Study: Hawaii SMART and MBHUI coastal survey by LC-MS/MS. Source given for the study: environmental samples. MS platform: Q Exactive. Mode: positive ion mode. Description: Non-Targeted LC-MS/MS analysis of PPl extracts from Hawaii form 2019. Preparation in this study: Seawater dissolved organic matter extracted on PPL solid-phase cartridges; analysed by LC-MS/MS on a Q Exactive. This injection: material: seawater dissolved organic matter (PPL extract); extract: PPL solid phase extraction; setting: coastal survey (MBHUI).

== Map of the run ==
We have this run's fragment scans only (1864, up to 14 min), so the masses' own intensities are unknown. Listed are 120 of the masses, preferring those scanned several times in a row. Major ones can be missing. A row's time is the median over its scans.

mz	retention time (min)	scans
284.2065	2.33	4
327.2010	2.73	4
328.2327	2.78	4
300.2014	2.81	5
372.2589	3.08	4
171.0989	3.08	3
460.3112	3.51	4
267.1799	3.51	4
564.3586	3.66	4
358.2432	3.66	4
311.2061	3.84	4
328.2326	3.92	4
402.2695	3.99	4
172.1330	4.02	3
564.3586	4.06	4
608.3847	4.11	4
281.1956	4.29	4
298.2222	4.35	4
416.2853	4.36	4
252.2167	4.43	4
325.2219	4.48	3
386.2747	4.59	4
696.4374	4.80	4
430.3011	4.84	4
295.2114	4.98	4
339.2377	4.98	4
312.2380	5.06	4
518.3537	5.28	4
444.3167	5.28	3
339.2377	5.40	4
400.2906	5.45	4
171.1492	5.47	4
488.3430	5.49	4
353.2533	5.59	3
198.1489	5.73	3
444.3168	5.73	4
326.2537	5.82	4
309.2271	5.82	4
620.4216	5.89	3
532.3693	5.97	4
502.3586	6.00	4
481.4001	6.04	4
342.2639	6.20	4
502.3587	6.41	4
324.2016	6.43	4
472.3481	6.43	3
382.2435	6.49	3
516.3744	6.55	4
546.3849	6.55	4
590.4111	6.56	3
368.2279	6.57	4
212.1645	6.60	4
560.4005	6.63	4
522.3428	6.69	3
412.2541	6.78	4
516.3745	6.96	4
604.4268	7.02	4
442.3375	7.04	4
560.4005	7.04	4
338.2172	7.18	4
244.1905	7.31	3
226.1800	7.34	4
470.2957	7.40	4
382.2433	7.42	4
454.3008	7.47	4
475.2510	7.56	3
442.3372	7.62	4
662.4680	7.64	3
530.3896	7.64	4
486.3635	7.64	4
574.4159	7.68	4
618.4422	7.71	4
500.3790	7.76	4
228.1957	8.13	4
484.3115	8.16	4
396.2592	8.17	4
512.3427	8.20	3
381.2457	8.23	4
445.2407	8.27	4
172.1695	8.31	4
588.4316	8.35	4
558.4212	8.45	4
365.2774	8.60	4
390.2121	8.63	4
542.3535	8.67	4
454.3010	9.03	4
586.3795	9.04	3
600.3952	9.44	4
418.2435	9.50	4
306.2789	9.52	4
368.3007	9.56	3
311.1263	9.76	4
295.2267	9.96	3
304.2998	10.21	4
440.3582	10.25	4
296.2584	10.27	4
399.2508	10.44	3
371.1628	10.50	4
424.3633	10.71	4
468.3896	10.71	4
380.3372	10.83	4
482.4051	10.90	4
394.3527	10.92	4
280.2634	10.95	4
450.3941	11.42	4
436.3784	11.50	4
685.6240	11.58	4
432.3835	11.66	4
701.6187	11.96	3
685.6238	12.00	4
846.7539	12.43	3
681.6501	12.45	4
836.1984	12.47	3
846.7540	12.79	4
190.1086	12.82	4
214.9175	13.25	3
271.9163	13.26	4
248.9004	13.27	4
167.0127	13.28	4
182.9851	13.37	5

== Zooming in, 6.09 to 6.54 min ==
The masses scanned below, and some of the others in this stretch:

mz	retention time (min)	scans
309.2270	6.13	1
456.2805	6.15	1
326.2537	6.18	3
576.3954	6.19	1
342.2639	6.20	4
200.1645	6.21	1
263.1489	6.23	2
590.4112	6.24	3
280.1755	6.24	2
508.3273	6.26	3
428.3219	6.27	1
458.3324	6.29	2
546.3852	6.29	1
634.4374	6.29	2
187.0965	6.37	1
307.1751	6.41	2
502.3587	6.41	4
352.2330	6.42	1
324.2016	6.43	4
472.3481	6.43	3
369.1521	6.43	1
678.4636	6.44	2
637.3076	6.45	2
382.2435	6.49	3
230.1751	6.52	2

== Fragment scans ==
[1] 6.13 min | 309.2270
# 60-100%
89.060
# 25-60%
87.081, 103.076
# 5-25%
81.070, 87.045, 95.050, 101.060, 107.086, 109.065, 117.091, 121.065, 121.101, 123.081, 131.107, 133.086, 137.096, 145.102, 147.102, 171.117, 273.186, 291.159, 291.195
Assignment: Tentative composition C15H33O6+. (p = 0.85).
Fragment ions:
- m/z 81.070 C6H9+
- m/z 87.045 C4H7O2+
- m/z 87.081 C5H11O+
- m/z 89.060 C4H9O2+
- m/z 95.050 C6H7O+
- m/z 101.060 C5H9O2+
- m/z 103.076 C5H11O2+
- m/z 107.086 C8H11+
- m/z 109.065 C7H9O+
- m/z 117.091 C6H13O2+ (loss of C9H20O4)
- m/z 121.065 C8H9O+
- m/z 121.101 C9H13+
- m/z 123.081 C8H11O+
- m/z 131.107 C7H15O2+ (loss of C8H18O4)
- m/z 133.086 C6H13O3+ (loss of C9H20O3)
- m/z 137.096 C9H13O+
- m/z 145.102 C11H13+
- m/z 147.102 C7H15O3+ (loss of C8H18O3)

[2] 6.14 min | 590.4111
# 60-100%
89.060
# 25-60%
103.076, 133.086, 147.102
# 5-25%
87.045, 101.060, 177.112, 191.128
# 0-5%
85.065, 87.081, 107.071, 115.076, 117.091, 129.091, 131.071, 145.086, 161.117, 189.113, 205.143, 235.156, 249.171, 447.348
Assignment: Ion C27H60NO12+, likely [M+NH4]+ of C27H56O12; structure open. (p = 0.96).
Fragment ions:
- m/z 87.045 C4H7O2+
- m/z 89.060 C4H9O2+
- m/z 101.060 C5H9O2+
- m/z 103.076 C5H11O2+
- m/z 133.086 C6H13O3+
- m/z 145.086 C7H13O3+
- m/z 147.102 C7H15O3+
- m/z 161.117 C8H17O3+
- m/z 177.112 C8H17O4+
- m/z 191.128 C9H19O4+
- m/z 205.143 C10H21O4+

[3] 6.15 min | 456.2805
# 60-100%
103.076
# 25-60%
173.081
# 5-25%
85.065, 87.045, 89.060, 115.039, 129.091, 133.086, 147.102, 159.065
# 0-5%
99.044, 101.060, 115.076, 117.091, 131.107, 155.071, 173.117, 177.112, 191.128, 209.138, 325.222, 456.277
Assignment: Tentative composition C20H42NO10+. (p = 0.65).
Fragment ions:
- m/z 85.065 C5H9O+
- m/z 87.045 C4H7O2+
- m/z 89.060 C4H9O2+
- m/z 103.076 C5H11O2+
- m/z 115.039 C5H7O3+
- m/z 129.091 C7H13O2+
- m/z 133.086 C6H13O3+
- m/z 147.102 C7H15O3+
- m/z 159.065 C7H11O4+
- m/z 173.081 C8H13O4+
- m/z 173.117 C9H17O3+
- m/z 456.277 C20H42NO10+ (precursor)

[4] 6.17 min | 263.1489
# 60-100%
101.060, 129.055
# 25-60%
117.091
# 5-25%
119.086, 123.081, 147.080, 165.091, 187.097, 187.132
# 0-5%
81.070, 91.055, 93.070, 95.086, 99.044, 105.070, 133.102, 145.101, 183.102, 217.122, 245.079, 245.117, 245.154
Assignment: Ion C12H23O6+, likely [M+H]+ of C12H22O6; structure open. (p = 0.98).
Fragment ions:
- m/z 95.086 C7H11+ (loss of C5H12O6)
- m/z 101.060 C5H9O2+ (loss of C7H14O4)
- m/z 117.091 C6H13O2+ (loss of C6H10O4)
- m/z 119.086 C9H11+
- m/z 123.081 C8H11O+
- m/z 129.055 C6H9O3+ (loss of C6H14O3)
- m/z 147.080 C10H11O+
- m/z 165.091 C10H13O2+
- m/z 187.097 C9H15O4+ (loss of C3H8O2)

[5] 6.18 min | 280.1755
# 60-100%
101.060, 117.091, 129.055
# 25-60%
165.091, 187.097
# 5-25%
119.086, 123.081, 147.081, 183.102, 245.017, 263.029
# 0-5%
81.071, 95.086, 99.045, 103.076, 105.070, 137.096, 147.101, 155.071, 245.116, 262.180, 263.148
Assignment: Comes out with scan 4, and together they fit one molecule, C12H22O6, as [M+H]+ there and [M+NH4]+ here. The ion is then C12H26NO6+.
Fragment ions:
- m/z 95.086 C7H11+
- m/z 101.060 C5H9O2+ (loss of C7H17NO4)
- m/z 117.091 C6H13O2+ (loss of C6H13NO4)
- m/z 119.086 C9H11+
- m/z 123.081 C8H11O+
- m/z 129.055 C6H9O3+
- m/z 147.081 C10H11O+
- m/z 165.091 C10H13O2+
- m/z 183.102 C10H15O3+
- m/z 187.097 C9H15O4+

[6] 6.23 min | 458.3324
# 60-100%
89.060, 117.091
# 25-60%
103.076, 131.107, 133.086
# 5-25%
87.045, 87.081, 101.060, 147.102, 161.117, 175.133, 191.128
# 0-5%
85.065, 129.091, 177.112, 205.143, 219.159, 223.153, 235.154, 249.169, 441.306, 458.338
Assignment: Ion C21H48NO9+, likely [M+NH4]+ of C21H44O9; structure open. (p = 0.99). Likely class: Organooxygen compounds.
Fragment ions:
- m/z 87.045 C4H7O2+
- m/z 87.081 C5H11O+
- m/z 89.060 C4H9O2+
- m/z 101.060 C5H9O2+
- m/z 103.076 C5H11O2+
- m/z 117.091 C6H13O2+
- m/z 131.107 C7H15O2+
- m/z 133.086 C6H13O3+
- m/z 147.102 C7H15O3+
- m/z 161.117 C8H17O3+
- m/z 175.133 C9H19O3+
- m/z 177.112 C8H17O4+
- m/z 191.128 C9H19O4+
- m/z 441.306 C21H45O9+ (loss of NH3)
- m/z 458.338 C21H48NO9+ (precursor)
Candidates for C21H44O9 [M+NH4]+, with the chance of each:
- 0.25 CCCOCCOCCOCCOCCOCCOCCOCCOCCOCC
- 0.08 CCOCCOCCOCCOCCOCCOCCOCCOCCOC(C)C
- 0.03 CCCCOCCOCCOCCOCCOCCOCCOCCOCCOC
- 0.64 something else

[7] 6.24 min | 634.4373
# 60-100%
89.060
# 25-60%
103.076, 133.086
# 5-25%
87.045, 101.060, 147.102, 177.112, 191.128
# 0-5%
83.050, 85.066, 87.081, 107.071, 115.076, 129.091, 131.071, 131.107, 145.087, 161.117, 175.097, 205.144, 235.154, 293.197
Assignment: Ion C29H64NO13+, likely [M+NH4]+ of C29H60O13; structure open. (p = 0.87). Likely class: Organooxygen compounds.
Fragment ions:
- m/z 87.045 C4H7O2+
- m/z 89.060 C4H9O2+
- m/z 101.060 C5H9O2+
- m/z 103.076 C5H11O2+
- m/z 133.086 C6H13O3+
- m/z 147.102 C7H15O3+
- m/z 177.112 C8H17O4+
- m/z 191.128 C9H19O4+
Candidates for C29H60O13 [M+NH4]+, with the chance of each:
- 0.14 CCCCOCCOCCOCCOCCOCCOCCOCCOCCOCCOCCOCCOCCOC
- 0.86 something else

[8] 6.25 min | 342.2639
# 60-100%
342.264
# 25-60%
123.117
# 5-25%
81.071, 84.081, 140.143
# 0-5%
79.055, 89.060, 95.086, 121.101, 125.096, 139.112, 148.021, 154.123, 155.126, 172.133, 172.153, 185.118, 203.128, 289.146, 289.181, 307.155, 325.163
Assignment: Ion formula C19H36NO4+; adduct and structure open. (p = 1.00).
Fragment ions:
- m/z 81.071 C6H9+
- m/z 84.081 C5H10N+
- m/z 95.086 C7H11+
- m/z 123.117 C9H15+
- m/z 140.143 C9H18N+
- m/z 154.123 C9H16NO+ (loss of C10H20O3)
- m/z 203.128 C10H19O4+ (loss of C9H17N)
- m/z 342.264 C19H36NO4+ (precursor)

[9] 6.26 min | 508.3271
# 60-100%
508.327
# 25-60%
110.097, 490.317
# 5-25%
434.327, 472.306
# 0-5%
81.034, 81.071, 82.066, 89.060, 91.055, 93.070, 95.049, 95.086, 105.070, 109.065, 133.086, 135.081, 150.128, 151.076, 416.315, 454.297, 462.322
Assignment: Ion formula C28H46NO7+; adduct and structure open. (p = 1.00).
Fragment ions:
- m/z 81.071 C6H9+
- m/z 82.066 C5H8N+
- m/z 93.070 C7H9+
- m/z 110.097 C7H12N+
- m/z 434.327 C26H44NO4+ (loss of C2H2O3)
- m/z 472.306 C28H42NO5+ (loss of 2 H2O)
- m/z 490.317 C28H44NO6+ (loss of H2O)
- m/z 508.327 C28H46NO7+ (precursor)

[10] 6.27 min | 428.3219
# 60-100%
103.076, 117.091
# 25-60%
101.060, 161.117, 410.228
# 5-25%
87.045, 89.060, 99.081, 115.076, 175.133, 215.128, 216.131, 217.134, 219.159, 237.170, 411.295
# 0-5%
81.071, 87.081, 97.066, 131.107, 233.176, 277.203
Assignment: Ion C20H46NO8+, likely [M+NH4]+ of C20H42O8; structure open. (p = 0.95). Likely class: Glycerolipids.
Fragment ions:
- m/z 87.045 C4H7O2+
- m/z 89.060 C4H9O2+
- m/z 97.066 C6H9O+
- m/z 99.081 C6H11O+
- m/z 101.060 C5H9O2+
- m/z 103.076 C5H11O2+
- m/z 115.076 C6H11O2+
- m/z 117.091 C6H13O2+
- m/z 161.117 C8H17O3+
- m/z 175.133 C9H19O3+
- m/z 215.128 C11H19O4+
- m/z 219.159 C11H23O4+
- m/z 233.176 C12H25O4+
- m/z 237.170 C11H25O5+ (loss of C9H21NO3)

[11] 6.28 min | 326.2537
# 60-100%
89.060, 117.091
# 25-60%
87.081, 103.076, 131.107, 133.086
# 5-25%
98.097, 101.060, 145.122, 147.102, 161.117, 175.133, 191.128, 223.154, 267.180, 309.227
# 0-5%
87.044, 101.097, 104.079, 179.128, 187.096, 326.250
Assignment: Ion C15H36NO6+, likely [M+NH4]+ of C15H32O6; structure open. (p = 0.96). Likely class: Organooxygen compounds.
Fragment ions:
- m/z 87.044 C4H7O2+
- m/z 87.081 C5H11O+
- m/z 89.060 C4H9O2+
- m/z 101.060 C5H9O2+
- m/z 103.076 C5H11O2+
- m/z 117.091 C6H13O2+
- m/z 131.107 C7H15O2+
- m/z 133.086 C6H13O3+
- m/z 145.122 C8H17O2+
- m/z 147.102 C7H15O3+
- m/z 161.117 C8H17O3+
- m/z 175.133 C9H19O3+
- m/z 223.154 C10H23O5+ (loss of C5H13NO)
- m/z 267.180 C12H27O6+ (loss of C3H9N)
- m/z 309.227 C15H33O6+ (loss of NH3)

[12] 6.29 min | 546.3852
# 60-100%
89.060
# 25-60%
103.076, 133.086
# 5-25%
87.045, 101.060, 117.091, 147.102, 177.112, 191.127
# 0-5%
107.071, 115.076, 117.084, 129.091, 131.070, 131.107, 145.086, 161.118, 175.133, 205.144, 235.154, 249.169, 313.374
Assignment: Tentative composition C25H56NO11+. (p = 0.61).
Fragment ions:
- m/z 87.045 C4H7O2+
- m/z 89.060 C4H9O2+
- m/z 101.060 C5H9O2+
- m/z 103.076 C5H11O2+
- m/z 115.076 C6H11O2+
- m/z 117.091 C6H13O2+
- m/z 133.086 C6H13O3+
- m/z 147.102 C7H15O3+
- m/z 161.118 C8H17O3+
- m/z 177.112 C8H17O4+
Candidates for C25H52O11 [M+NH4]+, with the chance of each:
- 0.24 CCCCOCCOCCOCCOCCOCCOCCOCCOCCOCCOCCOC
- 0.76 something else

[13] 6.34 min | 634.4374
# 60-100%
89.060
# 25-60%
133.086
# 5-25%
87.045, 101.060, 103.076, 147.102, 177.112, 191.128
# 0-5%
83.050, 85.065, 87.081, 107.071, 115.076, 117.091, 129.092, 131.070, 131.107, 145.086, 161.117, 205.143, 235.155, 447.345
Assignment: Ion C29H64NO13+, likely [M+NH4]+ of C29H60O13; structure open. (p = 0.87). Likely class: Organooxygen compounds.
Fragment ions:
- m/z 87.045 C4H7O2+
- m/z 89.060 C4H9O2+
- m/z 101.060 C5H9O2+
- m/z 103.076 C5H11O2+
- m/z 133.086 C6H13O3+
- m/z 147.102 C7H15O3+
- m/z 177.112 C8H17O4+
- m/z 191.128 C9H19O4+
Candidates for C29H60O13 [M+NH4]+, with the chance of each:
- 0.14 CCCCOCCOCCOCCOCCOCCOCCOCCOCCOCCOCCOCCOCCOC
- 0.86 something else

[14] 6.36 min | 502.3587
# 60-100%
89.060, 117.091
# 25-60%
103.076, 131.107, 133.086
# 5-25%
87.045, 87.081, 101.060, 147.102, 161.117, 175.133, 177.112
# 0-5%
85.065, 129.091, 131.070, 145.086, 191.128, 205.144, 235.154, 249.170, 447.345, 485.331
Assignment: Ion C23H52NO10+, likely [M+NH4]+ of C23H48O10; structure open. (p = 0.99). Likely class: Organooxygen compounds.
Fragment ions:
- m/z 87.045 C4H7O2+
- m/z 87.081 C5H11O+
- m/z 89.060 C4H9O2+
- m/z 101.060 C5H9O2+
- m/z 103.076 C5H11O2+
- m/z 117.091 C6H13O2+
- m/z 131.107 C7H15O2+
- m/z 133.086 C6H13O3+
- m/z 147.102 C7H15O3+
- m/z 161.117 C8H17O3+
- m/z 175.133 C9H19O3+
- m/z 177.112 C8H17O4+
- m/z 191.128 C9H19O4+
Candidates for C23H48O10 [M+NH4]+, with the chance of each:
- 0.20 CCCOCCOCCOCCOCCOCCOCCOCCOCCOCCOCC
- 0.14 CCOCCOCCOCCOCCOCCOCCOCCOCCOCCOC(C)C
- 0.06 CCCCOCCOCCOCCOCCOCCOCCOCCOCCOCCOC
- 0.60 something else

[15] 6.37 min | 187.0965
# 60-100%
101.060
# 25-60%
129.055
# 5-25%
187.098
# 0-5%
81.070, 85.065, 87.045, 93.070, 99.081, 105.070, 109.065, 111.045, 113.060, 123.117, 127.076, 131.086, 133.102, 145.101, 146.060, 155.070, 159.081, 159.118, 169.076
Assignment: Ion formula C9H15O4+; adduct and structure open. (p = 0.97).
Fragment ions:
- m/z 101.060 C5H9O2+ (loss of C4H6O2)
- m/z 113.060 C6H9O2+ (loss of C3H6O2)
- m/z 129.055 C6H9O3+ (loss of C3H6O)
- m/z 155.070 C8H11O3+ (loss of CH4O)
- m/z 187.098 C9H15O4+ (precursor)

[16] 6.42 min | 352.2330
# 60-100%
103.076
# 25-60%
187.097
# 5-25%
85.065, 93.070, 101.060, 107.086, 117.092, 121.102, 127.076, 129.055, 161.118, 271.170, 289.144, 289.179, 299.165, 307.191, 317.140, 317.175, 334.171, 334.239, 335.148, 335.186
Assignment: Tentative formulas, best first: C16H34NO7+ 0.62. If right, neutral C16H30O7, [M+NH4]+. Assuming C16H34NO7+: assigned product ions: 187.097 C9H15O4+, 161.118 C8H17O3+, 129.055 C6H9O3+, 127.076 C7H11O2+, 121.102 C9H13+, 117.092 C6H13O2+, 107.086 C8H11+, 103.076 C5H11O2+, 101.060 C5H9O2+, 93.070 C7H9+, 85.065 C5H9O+.

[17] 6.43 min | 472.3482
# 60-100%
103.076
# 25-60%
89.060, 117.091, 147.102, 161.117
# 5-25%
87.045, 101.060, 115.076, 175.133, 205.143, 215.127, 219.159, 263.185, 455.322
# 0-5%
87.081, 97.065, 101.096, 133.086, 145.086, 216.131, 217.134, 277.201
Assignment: Ion C22H50NO9+, likely [M+NH4]+ of C22H46O9; structure open. (p = 0.94).
Fragment ions:
- m/z 87.045 C4H7O2+
- m/z 89.060 C4H9O2+
- m/z 101.060 C5H9O2+
- m/z 103.076 C5H11O2+
- m/z 115.076 C6H11O2+
- m/z 117.091 C6H13O2+
- m/z 147.102 C7H15O3+
- m/z 161.117 C8H17O3+
- m/z 175.133 C9H19O3+
- m/z 205.143 C10H21O4+
- m/z 219.159 C11H23O4+
- m/z 455.322 C22H47O9+ (loss of NH3)

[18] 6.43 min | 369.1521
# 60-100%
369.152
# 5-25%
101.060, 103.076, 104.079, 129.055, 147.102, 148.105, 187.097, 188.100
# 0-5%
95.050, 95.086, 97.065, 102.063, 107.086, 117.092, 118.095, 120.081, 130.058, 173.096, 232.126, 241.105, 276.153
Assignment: Low-mass fragments fit 147.102 C7H15O3+, 129.055 C6H9O3+, 120.081 C8H10N+, 117.092 C6H13O2+, 103.076 C5H11O2+, 101.060 C5H9O2+, 97.065 C6H9O+.

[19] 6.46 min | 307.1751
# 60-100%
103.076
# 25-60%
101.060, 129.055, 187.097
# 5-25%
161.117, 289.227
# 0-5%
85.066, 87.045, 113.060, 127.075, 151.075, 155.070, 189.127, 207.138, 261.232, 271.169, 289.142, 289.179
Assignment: Ion C14H27O7+, likely [M+H]+ of C14H26O7; structure open. (p = 0.79).
Fragment ions:
- m/z 101.060 C5H9O2+
- m/z 103.076 C5H11O2+
- m/z 129.055 C6H9O3+ (loss of C8H18O4)
- m/z 161.117 C8H17O3+ (loss of C6H10O4)
- m/z 187.097 C9H15O4+ (loss of C5H12O3)

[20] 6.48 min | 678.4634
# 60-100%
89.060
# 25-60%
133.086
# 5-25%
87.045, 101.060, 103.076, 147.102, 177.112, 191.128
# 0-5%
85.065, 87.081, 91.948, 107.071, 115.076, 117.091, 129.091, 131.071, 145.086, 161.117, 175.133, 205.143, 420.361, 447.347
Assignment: Ion C31H68NO14+, likely [M+NH4]+ of C31H64O14; structure open. (p = 0.93). Likely class: Organooxygen compounds.
Fragment ions:
- m/z 87.045 C4H7O2+
- m/z 89.060 C4H9O2+
- m/z 101.060 C5H9O2+
- m/z 103.076 C5H11O2+
- m/z 133.086 C6H13O3+
- m/z 147.102 C7H15O3+
- m/z 177.112 C8H17O4+
- m/z 191.128 C9H19O4+

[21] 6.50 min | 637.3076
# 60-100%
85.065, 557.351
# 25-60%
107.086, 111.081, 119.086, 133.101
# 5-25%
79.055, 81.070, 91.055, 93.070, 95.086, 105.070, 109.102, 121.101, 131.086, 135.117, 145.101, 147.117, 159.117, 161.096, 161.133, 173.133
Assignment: Tentative formulas, best first: C30H53O10S2+ 0.61. If right, neutral C30H52O10S2, [M+H]+. Assuming C30H53O10S2+: fragment formulas: 557.351 C30H53O7S+, 173.133 C13H17+, 161.133 C12H17+, 161.096 C11H13O+, 159.117 C12H15+, 147.117 C11H15+, 145.101 C11H13+, 135.117 C10H15+, 133.101 C10H13+, 131.086 C10H11+, 121.101 C9H13+, 119.086 C9H11+, 111.081 C7H11O+, 109.102 C8H13+, 107.086 C8H11+, 105.070 C8H9+, 95.086 C7H11+, 93.070 C7H9+, 91.055 C7H7+, 85.065 C5H9O+, 81.070 C6H9+, 79.055 C6H7+.

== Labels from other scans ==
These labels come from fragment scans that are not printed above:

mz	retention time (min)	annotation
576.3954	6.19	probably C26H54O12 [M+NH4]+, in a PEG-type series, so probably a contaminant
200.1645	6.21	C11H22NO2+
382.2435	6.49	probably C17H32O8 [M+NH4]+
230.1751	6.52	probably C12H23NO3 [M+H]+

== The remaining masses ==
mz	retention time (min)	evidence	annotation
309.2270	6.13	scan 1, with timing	probably [M+H]+ of the molecule that gives 326.2537 (C15H32O6)
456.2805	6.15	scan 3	tentatively C20H42NO10+
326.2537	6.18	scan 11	probably C15H32O6 [M+NH4]+
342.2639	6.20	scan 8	C19H36NO4+
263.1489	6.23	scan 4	probably C12H22O6 [M+H]+
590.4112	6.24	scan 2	probably C27H56O12 [M+NH4]+, in a PEG-type series, so probably a contaminant
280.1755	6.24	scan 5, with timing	probably [M+NH4]+ of the molecule that gives 263.1489 (C12H22O6)
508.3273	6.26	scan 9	C28H46NO7+
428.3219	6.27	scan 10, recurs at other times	probably C20H42O8 [M+NH4]+ (perhaps background, or a peak's tail)
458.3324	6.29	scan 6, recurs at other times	probably C21H44O9 [M+NH4]+ (perhaps background, or a peak's tail)
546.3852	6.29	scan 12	tentatively C25H56NO11+, in a PEG-type series, so probably a contaminant
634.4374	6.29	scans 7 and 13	probably C29H60O13 [M+NH4]+, in a PEG-type series, so probably a contaminant
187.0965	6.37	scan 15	C9H15O4+
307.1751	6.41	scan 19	probably C14H26O7 [M+H]+
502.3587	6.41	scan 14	probably C23H48O10 [M+NH4]+, in a PEG-type series, so probably a contaminant
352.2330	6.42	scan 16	unlabelled
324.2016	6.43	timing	probably [M+NH4]+ of the molecule that gives 307.1751 (C14H26O7)
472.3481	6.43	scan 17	probably C22H46O9 [M+NH4]+, in a PEG-type series, so probably a contaminant
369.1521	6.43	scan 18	unlabelled
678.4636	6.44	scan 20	probably C31H64O14 [M+NH4]+, in a PEG-type series, so probably a contaminant
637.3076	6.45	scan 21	unlabelled

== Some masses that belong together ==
- At 6.18 min, 2 masses probably come from one molecule, C15H32O6: 326.2537 [M+NH4]+ and 309.2270 [M+H]+.
- At 6.23 min, 2 masses probably come from one molecule, C12H22O6: 263.1489 [M+H]+ and 280.1755 [M+NH4]+.
- At 6.41 min, 2 masses probably come from one molecule, C14H26O7: 307.1751 [M+H]+ and 324.2016 [M+NH4]+.